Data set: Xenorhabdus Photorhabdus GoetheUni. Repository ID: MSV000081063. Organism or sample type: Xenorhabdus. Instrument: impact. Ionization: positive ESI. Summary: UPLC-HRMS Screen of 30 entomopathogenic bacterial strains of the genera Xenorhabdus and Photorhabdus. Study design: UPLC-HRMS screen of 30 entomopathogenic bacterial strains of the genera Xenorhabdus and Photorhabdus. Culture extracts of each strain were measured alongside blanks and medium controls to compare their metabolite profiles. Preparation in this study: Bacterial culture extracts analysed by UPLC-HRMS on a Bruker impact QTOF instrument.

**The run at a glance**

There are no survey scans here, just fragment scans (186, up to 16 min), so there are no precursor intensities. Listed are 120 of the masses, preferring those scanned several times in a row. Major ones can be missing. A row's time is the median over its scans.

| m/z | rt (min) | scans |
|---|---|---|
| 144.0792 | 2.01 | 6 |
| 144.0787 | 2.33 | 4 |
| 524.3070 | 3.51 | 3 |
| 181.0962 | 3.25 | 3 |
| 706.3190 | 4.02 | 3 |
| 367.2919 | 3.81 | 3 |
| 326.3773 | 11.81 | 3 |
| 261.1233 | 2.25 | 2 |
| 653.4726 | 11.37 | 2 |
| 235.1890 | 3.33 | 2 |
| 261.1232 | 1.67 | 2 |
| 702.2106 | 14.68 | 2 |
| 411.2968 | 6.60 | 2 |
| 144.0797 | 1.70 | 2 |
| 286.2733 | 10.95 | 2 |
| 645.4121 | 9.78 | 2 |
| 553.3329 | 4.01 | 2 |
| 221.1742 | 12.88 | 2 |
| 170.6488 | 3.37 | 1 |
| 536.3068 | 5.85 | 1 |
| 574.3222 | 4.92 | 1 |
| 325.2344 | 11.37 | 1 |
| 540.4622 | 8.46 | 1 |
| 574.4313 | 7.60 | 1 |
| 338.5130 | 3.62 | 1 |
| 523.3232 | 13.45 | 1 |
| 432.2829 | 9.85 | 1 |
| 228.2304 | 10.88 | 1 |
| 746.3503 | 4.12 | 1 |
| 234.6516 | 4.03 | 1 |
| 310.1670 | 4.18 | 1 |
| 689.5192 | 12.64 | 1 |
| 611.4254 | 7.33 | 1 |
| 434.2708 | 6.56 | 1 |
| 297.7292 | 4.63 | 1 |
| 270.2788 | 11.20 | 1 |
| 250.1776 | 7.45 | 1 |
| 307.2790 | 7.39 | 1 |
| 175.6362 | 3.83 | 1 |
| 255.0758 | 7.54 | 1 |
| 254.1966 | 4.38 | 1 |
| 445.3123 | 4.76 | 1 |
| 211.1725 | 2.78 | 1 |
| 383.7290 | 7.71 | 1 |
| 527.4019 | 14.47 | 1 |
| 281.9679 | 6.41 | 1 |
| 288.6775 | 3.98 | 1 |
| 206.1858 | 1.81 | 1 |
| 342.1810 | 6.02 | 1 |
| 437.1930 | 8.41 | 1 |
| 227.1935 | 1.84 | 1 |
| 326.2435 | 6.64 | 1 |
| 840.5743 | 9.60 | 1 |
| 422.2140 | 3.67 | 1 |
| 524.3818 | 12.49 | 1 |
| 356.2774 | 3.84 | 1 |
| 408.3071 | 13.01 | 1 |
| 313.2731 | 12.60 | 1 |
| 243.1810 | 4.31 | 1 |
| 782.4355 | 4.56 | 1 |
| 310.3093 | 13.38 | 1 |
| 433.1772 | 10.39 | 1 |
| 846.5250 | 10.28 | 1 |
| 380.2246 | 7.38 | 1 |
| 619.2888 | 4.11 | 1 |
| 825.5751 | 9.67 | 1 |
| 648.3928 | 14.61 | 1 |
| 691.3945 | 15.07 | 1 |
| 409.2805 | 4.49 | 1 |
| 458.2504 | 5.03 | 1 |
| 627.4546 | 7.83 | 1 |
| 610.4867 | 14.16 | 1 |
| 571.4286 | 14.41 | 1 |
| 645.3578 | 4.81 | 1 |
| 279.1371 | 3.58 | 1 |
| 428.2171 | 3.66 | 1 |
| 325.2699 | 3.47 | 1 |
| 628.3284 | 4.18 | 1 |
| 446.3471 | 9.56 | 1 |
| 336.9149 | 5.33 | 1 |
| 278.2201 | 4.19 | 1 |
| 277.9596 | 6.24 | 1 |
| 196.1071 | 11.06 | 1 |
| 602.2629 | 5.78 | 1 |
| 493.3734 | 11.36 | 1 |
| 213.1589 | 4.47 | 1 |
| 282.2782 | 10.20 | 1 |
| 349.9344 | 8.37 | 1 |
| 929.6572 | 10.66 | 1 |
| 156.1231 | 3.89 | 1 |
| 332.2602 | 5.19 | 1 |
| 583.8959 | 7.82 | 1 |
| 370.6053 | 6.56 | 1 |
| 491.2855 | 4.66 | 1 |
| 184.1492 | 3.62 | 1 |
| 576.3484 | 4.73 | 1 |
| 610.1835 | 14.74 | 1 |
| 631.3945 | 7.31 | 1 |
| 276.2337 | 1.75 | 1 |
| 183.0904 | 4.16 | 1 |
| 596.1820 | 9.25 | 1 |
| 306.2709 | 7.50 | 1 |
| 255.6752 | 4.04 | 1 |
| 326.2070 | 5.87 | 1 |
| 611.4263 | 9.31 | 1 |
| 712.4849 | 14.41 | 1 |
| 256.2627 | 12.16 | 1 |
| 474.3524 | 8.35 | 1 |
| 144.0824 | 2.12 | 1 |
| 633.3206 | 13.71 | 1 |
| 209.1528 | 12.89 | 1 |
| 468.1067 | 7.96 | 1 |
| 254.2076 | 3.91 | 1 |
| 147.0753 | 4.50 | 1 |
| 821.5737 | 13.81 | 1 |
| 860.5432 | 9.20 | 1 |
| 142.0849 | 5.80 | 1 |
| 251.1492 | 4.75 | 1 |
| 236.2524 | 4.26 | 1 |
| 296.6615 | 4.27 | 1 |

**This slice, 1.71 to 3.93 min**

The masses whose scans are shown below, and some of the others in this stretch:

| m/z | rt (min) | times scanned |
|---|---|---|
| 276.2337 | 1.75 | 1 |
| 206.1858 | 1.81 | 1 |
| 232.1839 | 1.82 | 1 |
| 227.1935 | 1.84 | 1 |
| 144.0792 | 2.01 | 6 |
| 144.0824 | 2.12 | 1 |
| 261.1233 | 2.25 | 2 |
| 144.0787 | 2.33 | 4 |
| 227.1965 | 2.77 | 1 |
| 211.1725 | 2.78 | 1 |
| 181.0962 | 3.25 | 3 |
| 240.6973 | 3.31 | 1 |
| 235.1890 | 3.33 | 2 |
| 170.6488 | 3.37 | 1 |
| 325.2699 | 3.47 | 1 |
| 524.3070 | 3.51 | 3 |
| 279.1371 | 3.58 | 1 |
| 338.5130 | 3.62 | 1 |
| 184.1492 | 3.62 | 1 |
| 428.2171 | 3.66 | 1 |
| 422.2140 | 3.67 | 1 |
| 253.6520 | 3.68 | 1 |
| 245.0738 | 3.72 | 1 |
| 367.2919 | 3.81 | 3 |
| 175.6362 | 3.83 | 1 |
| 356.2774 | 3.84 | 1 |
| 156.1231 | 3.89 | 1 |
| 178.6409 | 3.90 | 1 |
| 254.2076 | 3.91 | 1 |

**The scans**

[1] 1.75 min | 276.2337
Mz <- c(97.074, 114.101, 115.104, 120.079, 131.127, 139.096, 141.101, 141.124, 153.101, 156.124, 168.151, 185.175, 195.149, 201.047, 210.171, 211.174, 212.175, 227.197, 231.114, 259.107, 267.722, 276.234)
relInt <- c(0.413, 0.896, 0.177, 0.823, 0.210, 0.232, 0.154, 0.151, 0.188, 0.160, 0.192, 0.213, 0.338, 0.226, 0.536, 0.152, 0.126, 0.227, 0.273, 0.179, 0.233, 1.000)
Unassigned.

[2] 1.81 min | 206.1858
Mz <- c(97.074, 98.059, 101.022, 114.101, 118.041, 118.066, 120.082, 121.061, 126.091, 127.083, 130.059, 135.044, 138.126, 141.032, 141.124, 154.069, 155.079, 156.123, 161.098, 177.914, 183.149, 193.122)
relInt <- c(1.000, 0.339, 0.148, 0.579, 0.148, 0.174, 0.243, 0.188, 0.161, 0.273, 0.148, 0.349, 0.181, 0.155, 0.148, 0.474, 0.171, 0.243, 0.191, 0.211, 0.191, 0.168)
No confident match or formula.

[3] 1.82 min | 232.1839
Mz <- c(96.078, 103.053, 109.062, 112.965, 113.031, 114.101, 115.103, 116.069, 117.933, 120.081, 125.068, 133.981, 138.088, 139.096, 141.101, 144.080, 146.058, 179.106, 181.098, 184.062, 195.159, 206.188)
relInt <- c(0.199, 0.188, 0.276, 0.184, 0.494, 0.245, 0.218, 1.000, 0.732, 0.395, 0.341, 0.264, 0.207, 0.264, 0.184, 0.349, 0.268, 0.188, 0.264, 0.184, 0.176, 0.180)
Unknown.

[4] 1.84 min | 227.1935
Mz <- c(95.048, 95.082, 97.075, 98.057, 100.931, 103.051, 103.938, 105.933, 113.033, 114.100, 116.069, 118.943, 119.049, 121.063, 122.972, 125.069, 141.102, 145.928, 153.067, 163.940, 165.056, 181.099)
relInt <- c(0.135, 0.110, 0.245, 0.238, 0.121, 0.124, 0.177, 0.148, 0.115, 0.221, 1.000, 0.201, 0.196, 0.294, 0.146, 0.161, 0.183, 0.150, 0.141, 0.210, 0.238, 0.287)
No confident match or formula.

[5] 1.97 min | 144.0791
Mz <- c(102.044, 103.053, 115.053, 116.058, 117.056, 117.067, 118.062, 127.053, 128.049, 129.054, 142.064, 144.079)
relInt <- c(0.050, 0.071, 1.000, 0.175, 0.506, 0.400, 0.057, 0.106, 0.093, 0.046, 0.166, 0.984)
Ion formula C10H10N+; adduct and structure open.
Peak formulas, by exact mass: 103.053 C8H7+ loss of C2H3N; 115.053 C9H7+ loss of CH3N; 127.053 C10H7+ loss of NH3; 128.049 C9H6N+ loss of CH4; 144.079 C10H10N+ precursor

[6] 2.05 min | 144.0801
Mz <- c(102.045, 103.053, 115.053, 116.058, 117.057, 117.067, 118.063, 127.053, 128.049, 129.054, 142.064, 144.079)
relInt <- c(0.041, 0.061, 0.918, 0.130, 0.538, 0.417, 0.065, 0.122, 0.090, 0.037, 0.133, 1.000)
Ion formula C10H10N+; adduct and structure open. Class: Indoles and derivatives.
Peak formulas, by exact mass: 103.053 C8H7+ loss of C2H3N; 115.053 C9H7+ loss of CH3N; 117.067 C9H9+ loss of HCN; 118.063 C8H8N+ loss of C2H2; 127.053 C10H7+ loss of NH3; 128.049 C9H6N+ loss of CH4; 144.079 C10H10N+ precursor

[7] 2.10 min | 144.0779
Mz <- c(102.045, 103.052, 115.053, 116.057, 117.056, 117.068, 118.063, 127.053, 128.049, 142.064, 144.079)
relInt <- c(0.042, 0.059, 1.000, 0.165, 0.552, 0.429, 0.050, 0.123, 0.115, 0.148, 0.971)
Ion formula C10H10N+; adduct and structure open.
Peak formulas, by exact mass: 103.052 C8H7+ loss of C2H3N; 115.053 C9H7+ loss of CH3N; 117.068 C9H9+ loss of HCN; 127.053 C10H7+ loss of NH3; 128.049 C9H6N+ loss of CH4; 144.079 C10H10N+ precursor

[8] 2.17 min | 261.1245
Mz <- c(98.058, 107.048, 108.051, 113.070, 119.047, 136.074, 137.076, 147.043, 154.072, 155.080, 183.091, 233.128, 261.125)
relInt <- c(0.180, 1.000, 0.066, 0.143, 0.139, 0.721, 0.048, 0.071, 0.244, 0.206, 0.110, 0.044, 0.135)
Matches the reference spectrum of cyclo(tyrosyl-prolyl). Formula C14H16N2O3, ion [M+H]+, structure c1cc(O)ccc1CC1N=C(O)C2CCCN2C1=O. Compound class: Carboxylic acids and derivatives.
Peak formulas, by exact mass: 98.058 C5H8NO+; 107.048 C7H7O+ hydroxybenzyl; 113.070 C5H9N2O+; 119.047 C8H7O+; 136.074 C8H10NO+ tyrosine immonium; 147.043 C9H7O2+; 155.080 C7H11N2O2+ from *C1N=C(O)C2CCCN2C1=O; 233.128 C13H17N2O2+ loss of CO

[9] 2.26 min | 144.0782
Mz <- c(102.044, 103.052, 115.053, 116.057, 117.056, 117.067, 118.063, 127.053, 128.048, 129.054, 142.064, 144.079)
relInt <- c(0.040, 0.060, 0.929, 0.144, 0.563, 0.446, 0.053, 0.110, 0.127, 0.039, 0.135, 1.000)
Ion formula C10H10N+; adduct and structure open.
Peak formulas, by exact mass: 103.052 C8H7+ loss of C2H3N; 115.053 C9H7+ loss of CH3N; 117.067 C9H9+ loss of HCN; 118.063 C8H8N+ loss of C2H2; 127.053 C10H7+ loss of NH3; 128.048 C9H6N+ loss of CH4; 144.079 C10H10N+ precursor

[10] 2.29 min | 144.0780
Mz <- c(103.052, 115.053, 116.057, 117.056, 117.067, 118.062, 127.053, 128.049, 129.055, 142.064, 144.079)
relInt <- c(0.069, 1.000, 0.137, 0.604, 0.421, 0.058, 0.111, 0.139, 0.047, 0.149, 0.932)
Ion formula C10H10N+; adduct and structure open.
Peak formulas, by exact mass: 103.052 C8H7+ loss of C2H3N; 115.053 C9H7+ loss of CH3N; 117.067 C9H9+ loss of HCN; 127.053 C10H7+ loss of NH3; 128.049 C9H6N+ loss of CH4; 144.079 C10H10N+ precursor

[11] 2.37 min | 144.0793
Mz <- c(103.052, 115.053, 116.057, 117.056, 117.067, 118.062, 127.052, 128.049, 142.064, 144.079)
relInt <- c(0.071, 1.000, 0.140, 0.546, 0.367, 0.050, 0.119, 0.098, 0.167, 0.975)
Ion formula C10H10N+; adduct and structure open. Class: Indoles and derivatives.
Peak formulas, by exact mass: 103.052 C8H7+ loss of C2H3N; 115.053 C9H7+ loss of CH3N; 117.067 C9H9+ loss of HCN; 127.052 C10H7+ loss of NH3; 128.049 C9H6N+ loss of CH4; 144.079 C10H10N+ precursor

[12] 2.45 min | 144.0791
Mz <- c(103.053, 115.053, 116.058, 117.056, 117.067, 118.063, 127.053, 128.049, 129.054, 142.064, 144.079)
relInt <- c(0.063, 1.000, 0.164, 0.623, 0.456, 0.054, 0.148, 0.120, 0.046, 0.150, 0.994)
Ion formula C10H10N+; adduct and structure open. Class: Indoles and derivatives.
Peak formulas, by exact mass: 103.053 C8H7+ loss of C2H3N; 115.053 C9H7+ loss of CH3N; 117.067 C9H9+ loss of HCN; 127.053 C10H7+ loss of NH3; 128.049 C9H6N+ loss of CH4; 144.079 C10H10N+ precursor

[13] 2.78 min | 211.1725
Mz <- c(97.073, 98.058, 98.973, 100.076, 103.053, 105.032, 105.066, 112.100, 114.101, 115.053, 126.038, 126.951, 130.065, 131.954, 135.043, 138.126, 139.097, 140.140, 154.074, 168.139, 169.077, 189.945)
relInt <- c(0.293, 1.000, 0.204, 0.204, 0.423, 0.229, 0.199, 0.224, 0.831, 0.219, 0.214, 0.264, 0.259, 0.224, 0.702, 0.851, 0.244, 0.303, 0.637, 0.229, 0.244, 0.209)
Not annotated.

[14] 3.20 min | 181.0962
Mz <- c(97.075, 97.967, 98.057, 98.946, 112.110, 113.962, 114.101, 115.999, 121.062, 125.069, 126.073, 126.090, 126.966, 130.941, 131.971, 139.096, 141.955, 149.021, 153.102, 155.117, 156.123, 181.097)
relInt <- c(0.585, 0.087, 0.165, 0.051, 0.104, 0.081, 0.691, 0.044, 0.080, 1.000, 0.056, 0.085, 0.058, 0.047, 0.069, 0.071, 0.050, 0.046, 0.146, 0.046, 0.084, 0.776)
Ion formula probably C9H13N2O2+.
Peak formulas, by exact mass: 97.075 C5H9N2+ loss of C4H4O2; 98.057 C5H8NO+ loss of C4H5NO; 125.069 C6H9N2O+ loss of C3H4O; 126.090 C7H12NO+ loss of C2HNO; 153.102 C8H13N2O+ loss of CO; 181.097 C9H13N2O2+ precursor

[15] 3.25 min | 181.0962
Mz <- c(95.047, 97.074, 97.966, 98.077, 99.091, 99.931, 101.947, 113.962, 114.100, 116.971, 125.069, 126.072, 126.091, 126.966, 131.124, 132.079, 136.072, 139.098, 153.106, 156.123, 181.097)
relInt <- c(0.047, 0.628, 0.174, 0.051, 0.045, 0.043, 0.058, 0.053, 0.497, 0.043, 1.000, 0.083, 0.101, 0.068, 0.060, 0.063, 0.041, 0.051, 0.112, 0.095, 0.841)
Ion formula probably C9H13N2O2+. This scan alone may not settle the call.
Peak formulas, by exact mass: 95.047 C6H7O+ loss of C3H6N2O; 97.074 C5H9N2+ loss of C4H4O2; 99.091 C5H11N2+ loss of C4H2O2; 125.069 C6H9N2O+ loss of C3H4O; 126.091 C7H12NO+ loss of C2HNO; 181.097 C9H13N2O2+ precursor

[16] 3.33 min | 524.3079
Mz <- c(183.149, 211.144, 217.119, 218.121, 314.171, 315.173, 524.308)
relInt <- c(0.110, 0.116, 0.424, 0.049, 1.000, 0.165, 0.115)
C25H42N5O7+; most likely C25H41N5O7 as [M+H]+. No structure assigned. Class: Polypeptides.
Chance of each structure for C25H41N5O7 [M+H]+: CCC(C)C(NC(=O)C1CCCN1)C(=O)N1CCCC1C(=O)N1CCCC1C(=O)NC(C(=O)O)C(C)O (in silico), p=16%; CC(C)CC(NC(=O)C1CCCN1)C(=O)N1CCCC1C(=O)N1CCCC1C(=O)NC(C(=O)O)C(C)O (in silico), p=8%; none of these, p=76%
Peak formulas, by exact mass: 183.149 C10H19N2O+; 524.308 C25H42N5O7+ precursor

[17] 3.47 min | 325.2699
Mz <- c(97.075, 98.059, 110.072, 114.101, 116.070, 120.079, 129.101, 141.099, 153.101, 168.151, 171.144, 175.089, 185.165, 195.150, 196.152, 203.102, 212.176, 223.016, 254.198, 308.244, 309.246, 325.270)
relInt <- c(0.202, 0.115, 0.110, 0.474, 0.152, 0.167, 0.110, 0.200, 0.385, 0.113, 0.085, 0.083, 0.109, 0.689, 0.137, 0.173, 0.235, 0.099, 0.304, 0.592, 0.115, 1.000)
Mass differences fit NH3 to 308.244. By mass alone: 116.070 C5H10NO2+.

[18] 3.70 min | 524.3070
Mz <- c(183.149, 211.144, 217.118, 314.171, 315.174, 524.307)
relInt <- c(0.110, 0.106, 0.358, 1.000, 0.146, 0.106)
C25H42N5O7+; most likely C25H41N5O7 as [M+H]+. No structure assigned. Class: Polypeptides.
Chance of each structure for C25H41N5O7 [M+H]+: CCC(C)C(NC(=O)C1CCCN1)C(=O)N1CCCC1C(=O)N1CCCC1C(=O)NC(C(=O)O)C(C)O (in silico), p=16%; CC(C)CC(NC(=O)C1CCCN1)C(=O)N1CCCC1C(=O)N1CCCC1C(=O)NC(C(=O)O)C(C)O (in silico), p=8%; none of these, p=76%
Peak formulas, by exact mass: 183.149 C10H19N2O+; 524.307 C25H42N5O7+ precursor

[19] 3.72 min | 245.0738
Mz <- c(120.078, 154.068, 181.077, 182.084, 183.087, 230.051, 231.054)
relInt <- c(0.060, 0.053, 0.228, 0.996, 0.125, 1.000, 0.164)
Tentative formulas, best first: C13H13N2OS+, score 0.77. If right, neutral C13H12N2OS, [M+H]+.

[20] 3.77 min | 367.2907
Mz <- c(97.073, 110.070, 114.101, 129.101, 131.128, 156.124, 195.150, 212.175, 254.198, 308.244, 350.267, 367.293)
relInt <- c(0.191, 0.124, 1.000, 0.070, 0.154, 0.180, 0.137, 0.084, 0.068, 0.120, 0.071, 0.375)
Tentative formulas, best first: C21H39N2O3+, score 0.56. If right, neutral C21H38N2O3, [M+H]+. If C21H39N2O3+: fragment formulas: 350.267 C21H36NO3+, 129.101 C6H13N2O+, 97.073 C5H9N2+.

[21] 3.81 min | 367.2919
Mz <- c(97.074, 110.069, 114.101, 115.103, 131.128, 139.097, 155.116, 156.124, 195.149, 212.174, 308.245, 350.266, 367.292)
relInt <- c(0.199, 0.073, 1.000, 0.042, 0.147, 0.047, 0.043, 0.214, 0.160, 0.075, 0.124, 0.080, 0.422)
Tentative formulas, best first: C21H39N2O3+, score 0.89. If right, neutral C21H38N2O3, [M+H]+. If C21H39N2O3+: assigned product ions: 350.266 C21H36NO3+, 195.149 C11H19N2O+, 155.116 C8H15N2O+, 97.074 C5H9N2+.

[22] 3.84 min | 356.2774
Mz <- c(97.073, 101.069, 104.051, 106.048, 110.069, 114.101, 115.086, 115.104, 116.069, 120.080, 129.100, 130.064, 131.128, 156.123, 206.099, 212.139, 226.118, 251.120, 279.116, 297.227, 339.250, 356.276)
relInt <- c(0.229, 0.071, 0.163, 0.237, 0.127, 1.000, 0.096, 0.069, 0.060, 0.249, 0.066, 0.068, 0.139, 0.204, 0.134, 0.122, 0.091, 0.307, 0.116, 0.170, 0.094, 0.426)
By mass alone: 131.128 C5H15N4+, 116.069 C5H10NO2+, 115.086 C5H11N2O+, 106.048 C3H8NO3+, 101.069 C4H9N2O+.

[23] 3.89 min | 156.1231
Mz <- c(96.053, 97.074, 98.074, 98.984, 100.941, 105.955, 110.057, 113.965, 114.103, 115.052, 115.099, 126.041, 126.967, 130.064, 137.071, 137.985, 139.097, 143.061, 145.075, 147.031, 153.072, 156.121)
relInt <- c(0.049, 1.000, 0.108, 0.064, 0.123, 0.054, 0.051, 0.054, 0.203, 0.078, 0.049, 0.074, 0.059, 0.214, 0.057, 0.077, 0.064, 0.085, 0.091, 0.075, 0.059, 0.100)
Unknown.

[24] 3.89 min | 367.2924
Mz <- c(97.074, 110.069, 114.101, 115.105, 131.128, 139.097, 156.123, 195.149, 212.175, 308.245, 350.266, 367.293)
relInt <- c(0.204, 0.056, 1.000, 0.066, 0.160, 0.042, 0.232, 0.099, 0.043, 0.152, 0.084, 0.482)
Tentative formulas, best first: C21H39N2O3+, score 0.88. If right, neutral C21H38N2O3, [M+H]+. If C21H39N2O3+: assigned ions: 350.266 C21H36NO3+, 195.149 C11H19N2O+, 97.074 C5H9N2+.

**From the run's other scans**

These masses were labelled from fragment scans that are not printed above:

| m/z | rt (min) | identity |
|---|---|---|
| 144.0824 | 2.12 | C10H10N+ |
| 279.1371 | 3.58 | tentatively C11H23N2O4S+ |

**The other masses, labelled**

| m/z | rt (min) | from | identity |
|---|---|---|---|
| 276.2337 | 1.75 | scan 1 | unassigned |
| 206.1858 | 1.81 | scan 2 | unassigned |
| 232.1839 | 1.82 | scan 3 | unassigned |
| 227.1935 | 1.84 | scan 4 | unassigned |
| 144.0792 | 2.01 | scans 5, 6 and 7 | C10H10N+ |
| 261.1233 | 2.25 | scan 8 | putatively cyclo(tyrosyl-prolyl), C14H16N2O3 [M+H]+ |
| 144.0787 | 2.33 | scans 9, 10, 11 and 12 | C10H10N+ |
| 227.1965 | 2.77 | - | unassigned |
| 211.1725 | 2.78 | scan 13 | unassigned |
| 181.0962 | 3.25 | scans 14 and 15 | tentatively C9H13N2O2+ |
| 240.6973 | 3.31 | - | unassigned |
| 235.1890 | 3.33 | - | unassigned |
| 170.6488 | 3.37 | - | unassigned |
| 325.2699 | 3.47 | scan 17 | unassigned |
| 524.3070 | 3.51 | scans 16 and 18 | probably C25H41N5O7 [M+H]+ |
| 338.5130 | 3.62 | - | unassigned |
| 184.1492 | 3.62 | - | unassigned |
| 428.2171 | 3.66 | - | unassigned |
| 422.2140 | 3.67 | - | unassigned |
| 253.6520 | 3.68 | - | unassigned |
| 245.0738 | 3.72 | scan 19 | unassigned |
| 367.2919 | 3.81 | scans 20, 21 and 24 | unassigned |
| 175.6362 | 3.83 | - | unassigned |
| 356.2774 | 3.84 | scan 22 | unassigned |
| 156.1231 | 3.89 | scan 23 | unassigned |
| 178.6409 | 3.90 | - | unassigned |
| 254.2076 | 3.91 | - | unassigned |